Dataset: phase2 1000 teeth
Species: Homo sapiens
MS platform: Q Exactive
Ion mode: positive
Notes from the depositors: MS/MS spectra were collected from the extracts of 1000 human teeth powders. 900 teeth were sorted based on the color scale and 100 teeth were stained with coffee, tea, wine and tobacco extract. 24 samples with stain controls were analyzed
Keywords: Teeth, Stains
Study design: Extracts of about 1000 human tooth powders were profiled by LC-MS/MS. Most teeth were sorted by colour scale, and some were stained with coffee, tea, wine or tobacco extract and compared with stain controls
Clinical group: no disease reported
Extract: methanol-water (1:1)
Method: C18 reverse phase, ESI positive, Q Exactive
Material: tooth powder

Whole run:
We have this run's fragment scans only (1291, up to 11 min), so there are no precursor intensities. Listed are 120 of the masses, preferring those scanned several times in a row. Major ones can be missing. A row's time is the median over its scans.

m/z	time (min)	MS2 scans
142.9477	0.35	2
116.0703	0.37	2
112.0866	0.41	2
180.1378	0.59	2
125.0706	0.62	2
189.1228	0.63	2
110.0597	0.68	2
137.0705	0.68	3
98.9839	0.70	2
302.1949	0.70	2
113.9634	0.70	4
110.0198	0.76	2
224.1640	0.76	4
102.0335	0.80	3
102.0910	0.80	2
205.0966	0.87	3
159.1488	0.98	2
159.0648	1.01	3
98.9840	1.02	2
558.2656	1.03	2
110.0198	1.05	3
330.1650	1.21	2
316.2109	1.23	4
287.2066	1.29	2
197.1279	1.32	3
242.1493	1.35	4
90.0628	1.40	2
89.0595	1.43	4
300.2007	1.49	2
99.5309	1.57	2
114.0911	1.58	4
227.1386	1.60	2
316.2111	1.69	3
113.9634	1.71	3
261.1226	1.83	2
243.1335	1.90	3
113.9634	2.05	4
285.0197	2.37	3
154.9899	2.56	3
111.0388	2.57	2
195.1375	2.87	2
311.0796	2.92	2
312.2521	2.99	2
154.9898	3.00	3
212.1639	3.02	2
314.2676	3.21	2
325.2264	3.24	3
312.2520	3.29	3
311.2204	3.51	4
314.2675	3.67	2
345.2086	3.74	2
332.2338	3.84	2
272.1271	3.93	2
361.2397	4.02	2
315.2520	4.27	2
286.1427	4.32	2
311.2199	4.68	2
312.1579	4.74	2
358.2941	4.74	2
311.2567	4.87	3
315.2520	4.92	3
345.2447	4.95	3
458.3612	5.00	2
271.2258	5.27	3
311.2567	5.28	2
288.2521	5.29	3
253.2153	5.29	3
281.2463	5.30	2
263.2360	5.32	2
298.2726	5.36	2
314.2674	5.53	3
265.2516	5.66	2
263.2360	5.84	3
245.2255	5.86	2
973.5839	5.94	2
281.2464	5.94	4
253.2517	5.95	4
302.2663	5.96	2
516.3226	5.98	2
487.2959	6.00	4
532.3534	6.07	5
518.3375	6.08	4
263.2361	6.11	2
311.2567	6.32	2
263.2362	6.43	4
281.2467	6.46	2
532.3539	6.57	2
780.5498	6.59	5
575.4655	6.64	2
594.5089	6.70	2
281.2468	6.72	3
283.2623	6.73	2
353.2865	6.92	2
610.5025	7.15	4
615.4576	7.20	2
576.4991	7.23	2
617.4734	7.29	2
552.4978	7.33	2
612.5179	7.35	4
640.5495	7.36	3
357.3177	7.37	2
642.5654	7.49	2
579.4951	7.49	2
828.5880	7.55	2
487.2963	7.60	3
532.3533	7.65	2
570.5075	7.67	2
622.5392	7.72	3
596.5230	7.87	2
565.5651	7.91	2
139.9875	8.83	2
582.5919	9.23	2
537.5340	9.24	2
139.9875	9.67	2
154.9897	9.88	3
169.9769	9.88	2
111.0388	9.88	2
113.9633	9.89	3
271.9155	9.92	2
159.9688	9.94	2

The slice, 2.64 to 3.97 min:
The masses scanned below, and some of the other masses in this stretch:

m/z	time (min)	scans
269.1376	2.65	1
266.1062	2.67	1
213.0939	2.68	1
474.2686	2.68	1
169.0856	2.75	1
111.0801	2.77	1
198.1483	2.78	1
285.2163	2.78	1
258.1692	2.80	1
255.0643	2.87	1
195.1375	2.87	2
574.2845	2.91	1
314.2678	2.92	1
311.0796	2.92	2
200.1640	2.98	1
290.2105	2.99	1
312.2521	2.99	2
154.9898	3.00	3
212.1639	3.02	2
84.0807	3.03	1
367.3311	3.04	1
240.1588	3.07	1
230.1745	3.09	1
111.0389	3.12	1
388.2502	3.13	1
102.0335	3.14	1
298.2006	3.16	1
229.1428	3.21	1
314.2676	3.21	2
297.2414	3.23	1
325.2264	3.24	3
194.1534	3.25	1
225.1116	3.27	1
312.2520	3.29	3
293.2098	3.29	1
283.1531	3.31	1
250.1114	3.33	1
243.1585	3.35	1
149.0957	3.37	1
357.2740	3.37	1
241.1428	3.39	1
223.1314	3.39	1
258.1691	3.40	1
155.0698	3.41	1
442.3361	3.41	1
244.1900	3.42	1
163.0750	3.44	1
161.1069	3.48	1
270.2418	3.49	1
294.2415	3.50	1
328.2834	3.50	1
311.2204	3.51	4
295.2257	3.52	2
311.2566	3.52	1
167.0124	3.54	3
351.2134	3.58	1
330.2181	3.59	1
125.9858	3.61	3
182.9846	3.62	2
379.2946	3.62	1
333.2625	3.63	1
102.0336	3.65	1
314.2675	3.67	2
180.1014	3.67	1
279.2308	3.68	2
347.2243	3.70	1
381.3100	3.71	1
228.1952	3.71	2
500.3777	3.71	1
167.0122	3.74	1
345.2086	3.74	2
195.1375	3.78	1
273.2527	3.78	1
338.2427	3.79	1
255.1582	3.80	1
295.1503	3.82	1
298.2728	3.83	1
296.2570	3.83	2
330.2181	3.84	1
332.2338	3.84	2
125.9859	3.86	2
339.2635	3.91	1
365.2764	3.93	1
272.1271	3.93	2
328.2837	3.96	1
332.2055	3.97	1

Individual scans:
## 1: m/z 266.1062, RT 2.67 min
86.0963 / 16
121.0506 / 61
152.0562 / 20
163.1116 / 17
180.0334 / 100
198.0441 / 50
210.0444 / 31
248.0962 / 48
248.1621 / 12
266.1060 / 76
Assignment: C11H16N5OS+; most likely C11H15N5OS as [M+H]+. No structure assigned. Confidence 0.91. Likely class: Imidazopyrimidines.
Ranked candidates for C11H15N5OS [M+H]+:
  CC(C)=CCNc1nc(S(C)=O)nc2nc[nH]c12 (in silico): 0.21
  other: 0.79

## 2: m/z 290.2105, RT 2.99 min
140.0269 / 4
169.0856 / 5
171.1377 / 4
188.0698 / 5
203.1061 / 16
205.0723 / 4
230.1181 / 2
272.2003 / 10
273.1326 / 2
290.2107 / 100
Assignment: Assigned ions: 272.2003 C18H26NO+, 203.1061 C13H15O2+, 171.1377 C10H19O2+. Ion formula C18H28NO2+; adduct and structure open. Confidence 0.91.

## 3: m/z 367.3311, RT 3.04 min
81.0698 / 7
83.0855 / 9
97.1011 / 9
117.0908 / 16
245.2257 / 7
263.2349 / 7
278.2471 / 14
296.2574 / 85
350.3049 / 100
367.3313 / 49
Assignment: Ion formula C22H43N2O2+; adduct and structure open. Confidence 0.94.

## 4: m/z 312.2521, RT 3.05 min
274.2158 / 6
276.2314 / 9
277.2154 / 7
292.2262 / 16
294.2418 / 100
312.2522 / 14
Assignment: Fragments: 294.2418 C18H32NO2+, 277.2154 C18H29O2+, 276.2314 C18H30NO+. Ion formula C18H34NO3+; adduct and structure open. Confidence 0.97.

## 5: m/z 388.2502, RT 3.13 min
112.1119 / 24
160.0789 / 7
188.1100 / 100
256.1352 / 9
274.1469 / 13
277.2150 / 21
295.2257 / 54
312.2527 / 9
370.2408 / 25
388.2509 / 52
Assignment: Fragment formulas: 370.2408 C20H36NO3S+, 295.2257 C18H31O3+, 188.1100 C9H18NOS+, 112.1119 C7H14N+. Best ion formula, uncertain: C20H38NO4S+. Confidence 0.80.

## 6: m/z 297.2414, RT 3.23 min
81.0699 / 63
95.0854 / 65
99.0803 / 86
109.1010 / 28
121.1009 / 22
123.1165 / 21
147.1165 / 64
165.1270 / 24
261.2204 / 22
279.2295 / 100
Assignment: Assigned product ions: 147.1165 C11H15+, 99.0803 C6H11O+, 95.0854 C7H11+. Ion formula C18H33O3+; adduct and structure open. Confidence 1.00.

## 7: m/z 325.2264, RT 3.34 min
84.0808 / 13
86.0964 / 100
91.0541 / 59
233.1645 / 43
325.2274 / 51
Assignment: Characteristic ions: 91.0541 benzyl/tropylium. Level 2: Denatonium | C21H29N2O | [M]+ | CC[N+](CC)(CC(=O)Nc1c(C)cccc1C)Cc1ccccc1 Regioisomers cannot be ruled out by MS2.

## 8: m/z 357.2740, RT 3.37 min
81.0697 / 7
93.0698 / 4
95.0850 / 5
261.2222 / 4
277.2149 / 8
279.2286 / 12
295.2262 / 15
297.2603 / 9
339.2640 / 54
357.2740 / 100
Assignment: Best ion formula, uncertain: C19H37N2O4+. Confidence 0.83.

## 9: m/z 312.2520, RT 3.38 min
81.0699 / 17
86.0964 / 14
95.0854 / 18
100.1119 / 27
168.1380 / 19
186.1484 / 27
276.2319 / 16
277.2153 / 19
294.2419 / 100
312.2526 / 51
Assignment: Assigned product ions: 294.2419 C18H32NO2+, 277.2153 C18H29O2+, 186.1484 C10H20NO2+, 100.1119 C6H14N+. Ion formula C18H34NO3+; adduct and structure open. Confidence 0.99.

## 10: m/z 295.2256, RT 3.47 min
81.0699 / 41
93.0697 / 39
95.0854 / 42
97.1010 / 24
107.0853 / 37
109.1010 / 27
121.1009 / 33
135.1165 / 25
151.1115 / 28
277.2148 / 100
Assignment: Ion formula C18H31O3+; adduct and structure open. Confidence 1.00.

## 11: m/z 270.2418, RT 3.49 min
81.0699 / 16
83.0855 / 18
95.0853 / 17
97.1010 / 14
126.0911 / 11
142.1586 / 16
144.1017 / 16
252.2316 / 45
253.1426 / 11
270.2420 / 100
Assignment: Peaks explained: 252.2316 C16H30NO+, 83.0855 C6H11+. Ion formula C16H32NO2+; adduct and structure open. Confidence 0.97.

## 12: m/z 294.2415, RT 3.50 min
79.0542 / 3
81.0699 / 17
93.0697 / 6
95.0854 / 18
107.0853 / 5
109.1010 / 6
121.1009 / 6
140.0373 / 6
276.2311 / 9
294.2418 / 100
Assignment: Fragments: 109.1010 C8H13+, 95.0854 C7H11+, 93.0697 C7H9+, 81.0699 C6H9+. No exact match. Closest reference: FA 17:2;O ([M+H-H2O]+ 265.2162), shifted by +29.0265 (+CH3N). Ion formula C18H32NO2+. Treat the relationship as a lead only.

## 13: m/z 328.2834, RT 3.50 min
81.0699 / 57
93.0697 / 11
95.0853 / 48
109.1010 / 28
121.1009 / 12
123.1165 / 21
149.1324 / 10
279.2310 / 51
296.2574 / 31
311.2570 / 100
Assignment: Ion formula C19H38NO3+; adduct and structure open. Confidence 1.00.

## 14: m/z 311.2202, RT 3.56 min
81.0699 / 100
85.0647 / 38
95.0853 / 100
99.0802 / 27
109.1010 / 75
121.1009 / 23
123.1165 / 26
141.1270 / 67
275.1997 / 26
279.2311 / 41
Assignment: Ion formula C18H31O4+; adduct and structure open. Confidence 1.00.

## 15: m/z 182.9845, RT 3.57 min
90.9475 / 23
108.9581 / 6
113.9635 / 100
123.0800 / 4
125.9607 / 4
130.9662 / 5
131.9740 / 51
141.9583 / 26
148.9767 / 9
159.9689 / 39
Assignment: Reads as inorganic or metal-containing ion. Confidence 0.80.

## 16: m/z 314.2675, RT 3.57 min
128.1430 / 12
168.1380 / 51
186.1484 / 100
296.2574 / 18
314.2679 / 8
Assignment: C18H36NO3+; most likely C18H35NO3 as [M+H]+. No structure assigned. Confidence 0.74.

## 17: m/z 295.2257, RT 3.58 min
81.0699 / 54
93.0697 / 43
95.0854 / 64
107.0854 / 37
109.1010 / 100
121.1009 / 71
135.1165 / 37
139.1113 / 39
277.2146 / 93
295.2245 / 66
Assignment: Assigned product ions: 277.2146 C18H29O2+, 139.1113 C9H15O+, 109.1010 C8H13+, 95.0854 C7H11+, 93.0697 C7H9+, 81.0699 C6H9+. Ion formula C18H31O3+; adduct and structure open. Confidence 1.00.

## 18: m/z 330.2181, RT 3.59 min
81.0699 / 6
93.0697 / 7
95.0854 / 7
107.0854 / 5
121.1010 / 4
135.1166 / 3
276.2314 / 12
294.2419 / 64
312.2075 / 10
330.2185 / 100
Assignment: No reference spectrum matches. Formula candidates: C18H33ClNO2+ 0.23. Precursor loses H2O to 312.2075, HCl to 294.2419. By mass alone: 107.0854 C8H11+, 95.0854 C7H11+, 93.0697 C7H9+, 81.0699 C6H9+.

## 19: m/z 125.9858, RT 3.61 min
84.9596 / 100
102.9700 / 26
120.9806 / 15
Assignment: Probably not a sample metabolite as such: calcium adduct ion, CaC3H4NO2+. Confidence 0.65.

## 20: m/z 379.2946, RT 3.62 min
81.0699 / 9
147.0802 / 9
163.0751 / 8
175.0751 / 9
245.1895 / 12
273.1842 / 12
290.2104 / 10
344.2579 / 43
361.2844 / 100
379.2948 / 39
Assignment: C22H39N2O3+; most likely C22H38N2O3 as [M+H]+. No structure assigned. Confidence 0.91.

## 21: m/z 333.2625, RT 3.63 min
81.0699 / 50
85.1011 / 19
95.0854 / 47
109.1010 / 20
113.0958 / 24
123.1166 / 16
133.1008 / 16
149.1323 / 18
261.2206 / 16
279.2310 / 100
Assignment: C18H37O5+; most likely C18H36O5 as [M+H]+. No structure assigned. Confidence 0.96. Likely class: Fatty Acyls.
Ranked candidates for C18H36O5 [M+H]+:
  CCCCCC(O)C(O)CC(O)CCCCCCCCC(=O)O (in silico): 0.05
  9,10,13-trihydroxystearic acid, CCCCCC(O)CCC(O)C(O)CCCCCCCC(=O)O: 0.04
  9,12,13-trihydroxyoctadecanoic acid, CCCCCC(O)C(O)CCC(O)CCCCCCCC(=O)O (in silico): 0.03
  other: 0.88

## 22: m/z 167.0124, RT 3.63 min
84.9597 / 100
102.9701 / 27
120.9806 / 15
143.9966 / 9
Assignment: Reads as inorganic or metal-containing ion. Confidence 0.80.

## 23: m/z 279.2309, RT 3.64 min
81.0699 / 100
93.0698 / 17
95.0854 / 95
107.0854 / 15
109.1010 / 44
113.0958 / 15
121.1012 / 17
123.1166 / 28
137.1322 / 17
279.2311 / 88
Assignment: Fragments: 137.1322 C10H17+, 109.1010 C8H13+, 95.0854 C7H11+, 81.0699 C6H9+. [M+H]+ of FA 18:3, C18H30O2; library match, given at the level the spectrum supports.

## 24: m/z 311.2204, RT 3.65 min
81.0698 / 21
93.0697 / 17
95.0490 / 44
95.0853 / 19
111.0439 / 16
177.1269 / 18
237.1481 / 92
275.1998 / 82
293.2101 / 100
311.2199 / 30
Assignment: Fragment formulas: 293.2101 C18H29O3+, 275.1998 C18H27O2+, 237.1481 C14H21O3+, 95.0853 C7H11+, 95.0490 C6H7O+, 81.0698 C6H9+. Ion formula C18H31O4+; adduct and structure open. Confidence 1.00.

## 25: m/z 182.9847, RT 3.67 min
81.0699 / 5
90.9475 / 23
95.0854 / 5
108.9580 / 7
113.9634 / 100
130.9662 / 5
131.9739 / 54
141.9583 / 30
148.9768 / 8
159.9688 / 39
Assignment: Reads as inorganic or metal-containing ion. Confidence 0.80.

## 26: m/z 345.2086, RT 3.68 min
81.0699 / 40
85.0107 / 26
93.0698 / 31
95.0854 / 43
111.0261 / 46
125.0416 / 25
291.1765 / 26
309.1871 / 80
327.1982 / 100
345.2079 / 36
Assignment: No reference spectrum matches. Formula candidates: C18H33O4S+ 0.44. Precursor loses H2O to 327.1982, 2 H2O to 309.1871, 3 H2O to 291.1765. By mass alone: 95.0854 C7H11+, 93.0698 C7H9+, 81.0699 C6H9+.

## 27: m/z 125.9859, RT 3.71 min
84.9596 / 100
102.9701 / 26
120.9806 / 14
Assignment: Probably not a sample metabolite as such: calcium adduct ion, CaC3H4NO2+. Confidence 0.65.

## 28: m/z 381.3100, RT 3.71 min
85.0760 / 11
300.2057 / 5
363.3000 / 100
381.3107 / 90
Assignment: Ion formula C22H41N2O3+; adduct and structure open. Confidence 0.99.
Ranked candidates for C22H42N2O4 [M+H-H2O]+:
  18-[(4-amino-4-oxobutyl)amino]-18-oxooctadecanoic acid, NC(=O)CCCNC(=O)CCCCCCCCCCCCCCCCC(=O)O: 0.05
  NC(C=O)CCNC(=O)CCCCCCCCCCCCCCCCC(=O)O (in silico): 0.03
  CC(NC(=O)CCCCCCCCCCCCCCCCC(=O)O)C(=O)CN: 0.03
  other: 0.89

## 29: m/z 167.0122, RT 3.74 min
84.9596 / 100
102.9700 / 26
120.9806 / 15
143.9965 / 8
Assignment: Reads as inorganic or metal-containing ion. Confidence 0.80.

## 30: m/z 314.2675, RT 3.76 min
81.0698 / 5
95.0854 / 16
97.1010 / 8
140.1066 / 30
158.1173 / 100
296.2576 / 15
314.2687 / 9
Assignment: C18H36NO3+; most likely C18H35NO3 as [M+H]+. No structure assigned. Confidence 0.78.

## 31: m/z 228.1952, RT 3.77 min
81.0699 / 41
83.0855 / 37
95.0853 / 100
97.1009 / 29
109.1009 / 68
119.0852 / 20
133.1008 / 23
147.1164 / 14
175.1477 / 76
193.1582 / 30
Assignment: Assigned ions: 175.1477 C13H19+, 109.1009 C8H13+, 95.0853 C7H11+. Ion formula C13H26NO2+; adduct and structure open. Confidence 1.00.

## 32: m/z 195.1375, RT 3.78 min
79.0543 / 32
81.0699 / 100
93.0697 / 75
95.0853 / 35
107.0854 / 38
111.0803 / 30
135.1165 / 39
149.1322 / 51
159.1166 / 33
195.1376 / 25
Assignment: Peaks explained: 149.1322 C11H17+, 135.1165 C10H15+, 107.0854 C8H11+, 95.0853 C7H11+, 93.0697 C7H9+, 81.0699 C6H9+. Ion formula C12H19O2+; adduct and structure open. Confidence 1.00.

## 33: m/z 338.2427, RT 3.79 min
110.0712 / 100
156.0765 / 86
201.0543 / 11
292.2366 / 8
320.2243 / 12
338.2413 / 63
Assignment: Tentatively 2-(dodecanoylamino)-3-(1H-imidazol-5-yl)propanoic acid, CCCCCCCCCCCC(=O)NC(Cc1cnc[nH]1)C(=O)O or a related isomer (C18H31N3O3, [M+H]+). Confidence 0.60. Likely class: Carboxylic acids and derivatives.

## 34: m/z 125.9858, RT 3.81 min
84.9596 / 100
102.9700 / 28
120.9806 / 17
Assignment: Probably not a sample metabolite as such: calcium adduct ion, CaC3H4NO2+. Confidence 0.65.

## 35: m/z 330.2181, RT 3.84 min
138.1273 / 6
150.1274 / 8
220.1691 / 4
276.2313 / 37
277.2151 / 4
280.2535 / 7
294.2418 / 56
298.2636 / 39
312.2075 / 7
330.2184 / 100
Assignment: Best ion formula, uncertain: C18H33ClNO2+. Confidence 0.54.

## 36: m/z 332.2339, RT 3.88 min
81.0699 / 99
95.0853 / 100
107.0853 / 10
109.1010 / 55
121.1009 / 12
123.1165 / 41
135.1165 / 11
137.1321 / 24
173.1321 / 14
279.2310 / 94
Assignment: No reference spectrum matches. Formula candidates: C17H35NO3P+ 0.16. By mass alone: 173.1321 C13H17+, 137.1321 C10H17+, 109.1010 C8H13+, 95.0853 C7H11+, 81.0699 C6H9+.

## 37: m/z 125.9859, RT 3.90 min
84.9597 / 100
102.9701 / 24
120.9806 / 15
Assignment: Probably not a sample metabolite as such: calcium adduct ion, CaC3H4NO2+. Confidence 0.65.

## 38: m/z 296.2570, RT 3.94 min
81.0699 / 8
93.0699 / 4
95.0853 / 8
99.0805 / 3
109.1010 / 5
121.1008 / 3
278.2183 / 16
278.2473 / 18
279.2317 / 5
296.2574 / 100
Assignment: Assigned product ions: 279.2317 C18H31O2+, 278.2473 C18H32NO+, 109.1010 C8H13+, 95.0853 C7H11+, 93.0699 C7H9+, 81.0699 C6H9+. Ion formula C18H34NO2+; adduct and structure open. Confidence 0.99.

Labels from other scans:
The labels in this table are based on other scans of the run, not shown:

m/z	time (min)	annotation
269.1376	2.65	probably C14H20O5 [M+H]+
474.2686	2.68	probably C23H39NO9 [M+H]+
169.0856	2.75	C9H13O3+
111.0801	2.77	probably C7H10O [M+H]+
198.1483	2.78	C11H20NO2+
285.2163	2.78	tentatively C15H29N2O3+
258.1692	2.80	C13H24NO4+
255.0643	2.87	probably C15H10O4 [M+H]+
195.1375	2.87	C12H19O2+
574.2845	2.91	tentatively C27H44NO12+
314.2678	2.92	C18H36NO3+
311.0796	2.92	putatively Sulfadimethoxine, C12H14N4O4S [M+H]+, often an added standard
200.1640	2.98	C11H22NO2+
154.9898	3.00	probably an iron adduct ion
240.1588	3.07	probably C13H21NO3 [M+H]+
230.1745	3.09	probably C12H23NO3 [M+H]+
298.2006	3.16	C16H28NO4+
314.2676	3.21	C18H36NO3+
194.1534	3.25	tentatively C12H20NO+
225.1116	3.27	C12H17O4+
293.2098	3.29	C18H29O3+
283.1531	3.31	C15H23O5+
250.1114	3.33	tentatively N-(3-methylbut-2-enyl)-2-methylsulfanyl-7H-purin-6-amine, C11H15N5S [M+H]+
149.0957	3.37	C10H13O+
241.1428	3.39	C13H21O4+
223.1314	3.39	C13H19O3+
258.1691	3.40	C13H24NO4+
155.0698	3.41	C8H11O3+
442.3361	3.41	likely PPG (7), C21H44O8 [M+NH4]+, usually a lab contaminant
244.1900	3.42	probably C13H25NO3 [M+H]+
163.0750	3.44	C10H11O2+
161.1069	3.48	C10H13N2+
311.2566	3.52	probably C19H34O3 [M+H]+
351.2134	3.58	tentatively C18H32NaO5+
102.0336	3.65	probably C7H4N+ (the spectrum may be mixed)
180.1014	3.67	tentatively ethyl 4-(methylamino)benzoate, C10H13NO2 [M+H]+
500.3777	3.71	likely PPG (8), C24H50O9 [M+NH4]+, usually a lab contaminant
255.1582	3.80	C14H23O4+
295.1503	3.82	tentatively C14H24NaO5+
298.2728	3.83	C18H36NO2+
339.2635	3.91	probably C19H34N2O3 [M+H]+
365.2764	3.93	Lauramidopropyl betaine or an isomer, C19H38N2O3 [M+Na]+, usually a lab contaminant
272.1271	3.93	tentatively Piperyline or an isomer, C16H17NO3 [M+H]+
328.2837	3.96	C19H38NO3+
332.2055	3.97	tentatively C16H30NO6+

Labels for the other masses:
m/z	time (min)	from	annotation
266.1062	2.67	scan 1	probably C11H15N5OS [M+H]+
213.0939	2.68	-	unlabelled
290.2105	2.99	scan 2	C18H28NO2+
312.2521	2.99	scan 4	C18H34NO3+
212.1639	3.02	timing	probably [M+H-H2O]+ of the molecule that gives 230.1745 (C12H23NO3)
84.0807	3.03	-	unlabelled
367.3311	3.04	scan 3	C22H43N2O2+
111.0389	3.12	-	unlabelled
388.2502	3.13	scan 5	tentatively C20H38NO4S+
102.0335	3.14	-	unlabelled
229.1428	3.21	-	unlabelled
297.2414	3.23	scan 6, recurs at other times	C18H33O3+ (perhaps background, or a peak's tail)
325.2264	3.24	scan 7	putatively Denatonium, C21H29N2O [M]+, usually a lab contaminant
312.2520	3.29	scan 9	C18H34NO3+
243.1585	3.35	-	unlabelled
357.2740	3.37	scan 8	tentatively C19H37N2O4+
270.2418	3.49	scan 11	C16H32NO2+
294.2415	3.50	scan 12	C18H32NO2+
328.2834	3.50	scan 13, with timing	probably [M+NH4]+ of the molecule that gives 311.2566 (C19H34O3)
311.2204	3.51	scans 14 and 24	C18H31O4+
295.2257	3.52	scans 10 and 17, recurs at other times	C18H31O3+ (perhaps background, or a peak's tail)
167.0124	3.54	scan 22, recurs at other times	probably an inorganic or metal-containing ion (perhaps background, or a peak's tail)
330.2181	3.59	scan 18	unlabelled
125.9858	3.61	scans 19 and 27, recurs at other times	probably a calcium adduct ion (perhaps background, or a peak's tail)
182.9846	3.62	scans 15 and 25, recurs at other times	probably an inorganic or metal-containing ion (perhaps background, or a peak's tail)
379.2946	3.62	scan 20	probably C22H38N2O3 [M+H]+
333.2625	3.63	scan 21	probably C18H36O5 [M+H]+
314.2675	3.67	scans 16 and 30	probably C18H35NO3 [M+H]+
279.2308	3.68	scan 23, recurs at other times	putatively FA 18:3, C18H30O2 [M+H]+ (perhaps background, or a peak's tail)
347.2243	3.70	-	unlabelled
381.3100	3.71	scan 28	C22H41N2O3+
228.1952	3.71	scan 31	C13H26NO2+
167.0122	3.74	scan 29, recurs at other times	probably an inorganic or metal-containing ion (perhaps background, or a peak's tail)
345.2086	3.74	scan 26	unlabelled
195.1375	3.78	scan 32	C12H19O2+
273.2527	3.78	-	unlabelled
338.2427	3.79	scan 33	tentatively 2-(dodecanoylamino)-3-(1H-imidazol-5-yl)propanoic acid or an isomer, C18H31N3O3 [M+H]+
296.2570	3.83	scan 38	C18H34NO2+
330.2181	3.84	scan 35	tentatively C18H33ClNO2+
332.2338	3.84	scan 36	unlabelled
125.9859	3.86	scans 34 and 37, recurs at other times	probably a calcium adduct ion (perhaps background, or a peak's tail)

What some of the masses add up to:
- At 3.09 min, 2 masses probably come from one molecule, C12H23NO3: 230.1745 [M+H]+ and 212.1639 [M+H-H2O]+.
- At 3.52 min, 2 masses probably come from one molecule, C19H34O3: 311.2566 [M+H]+ and 328.2834 [M+NH4]+.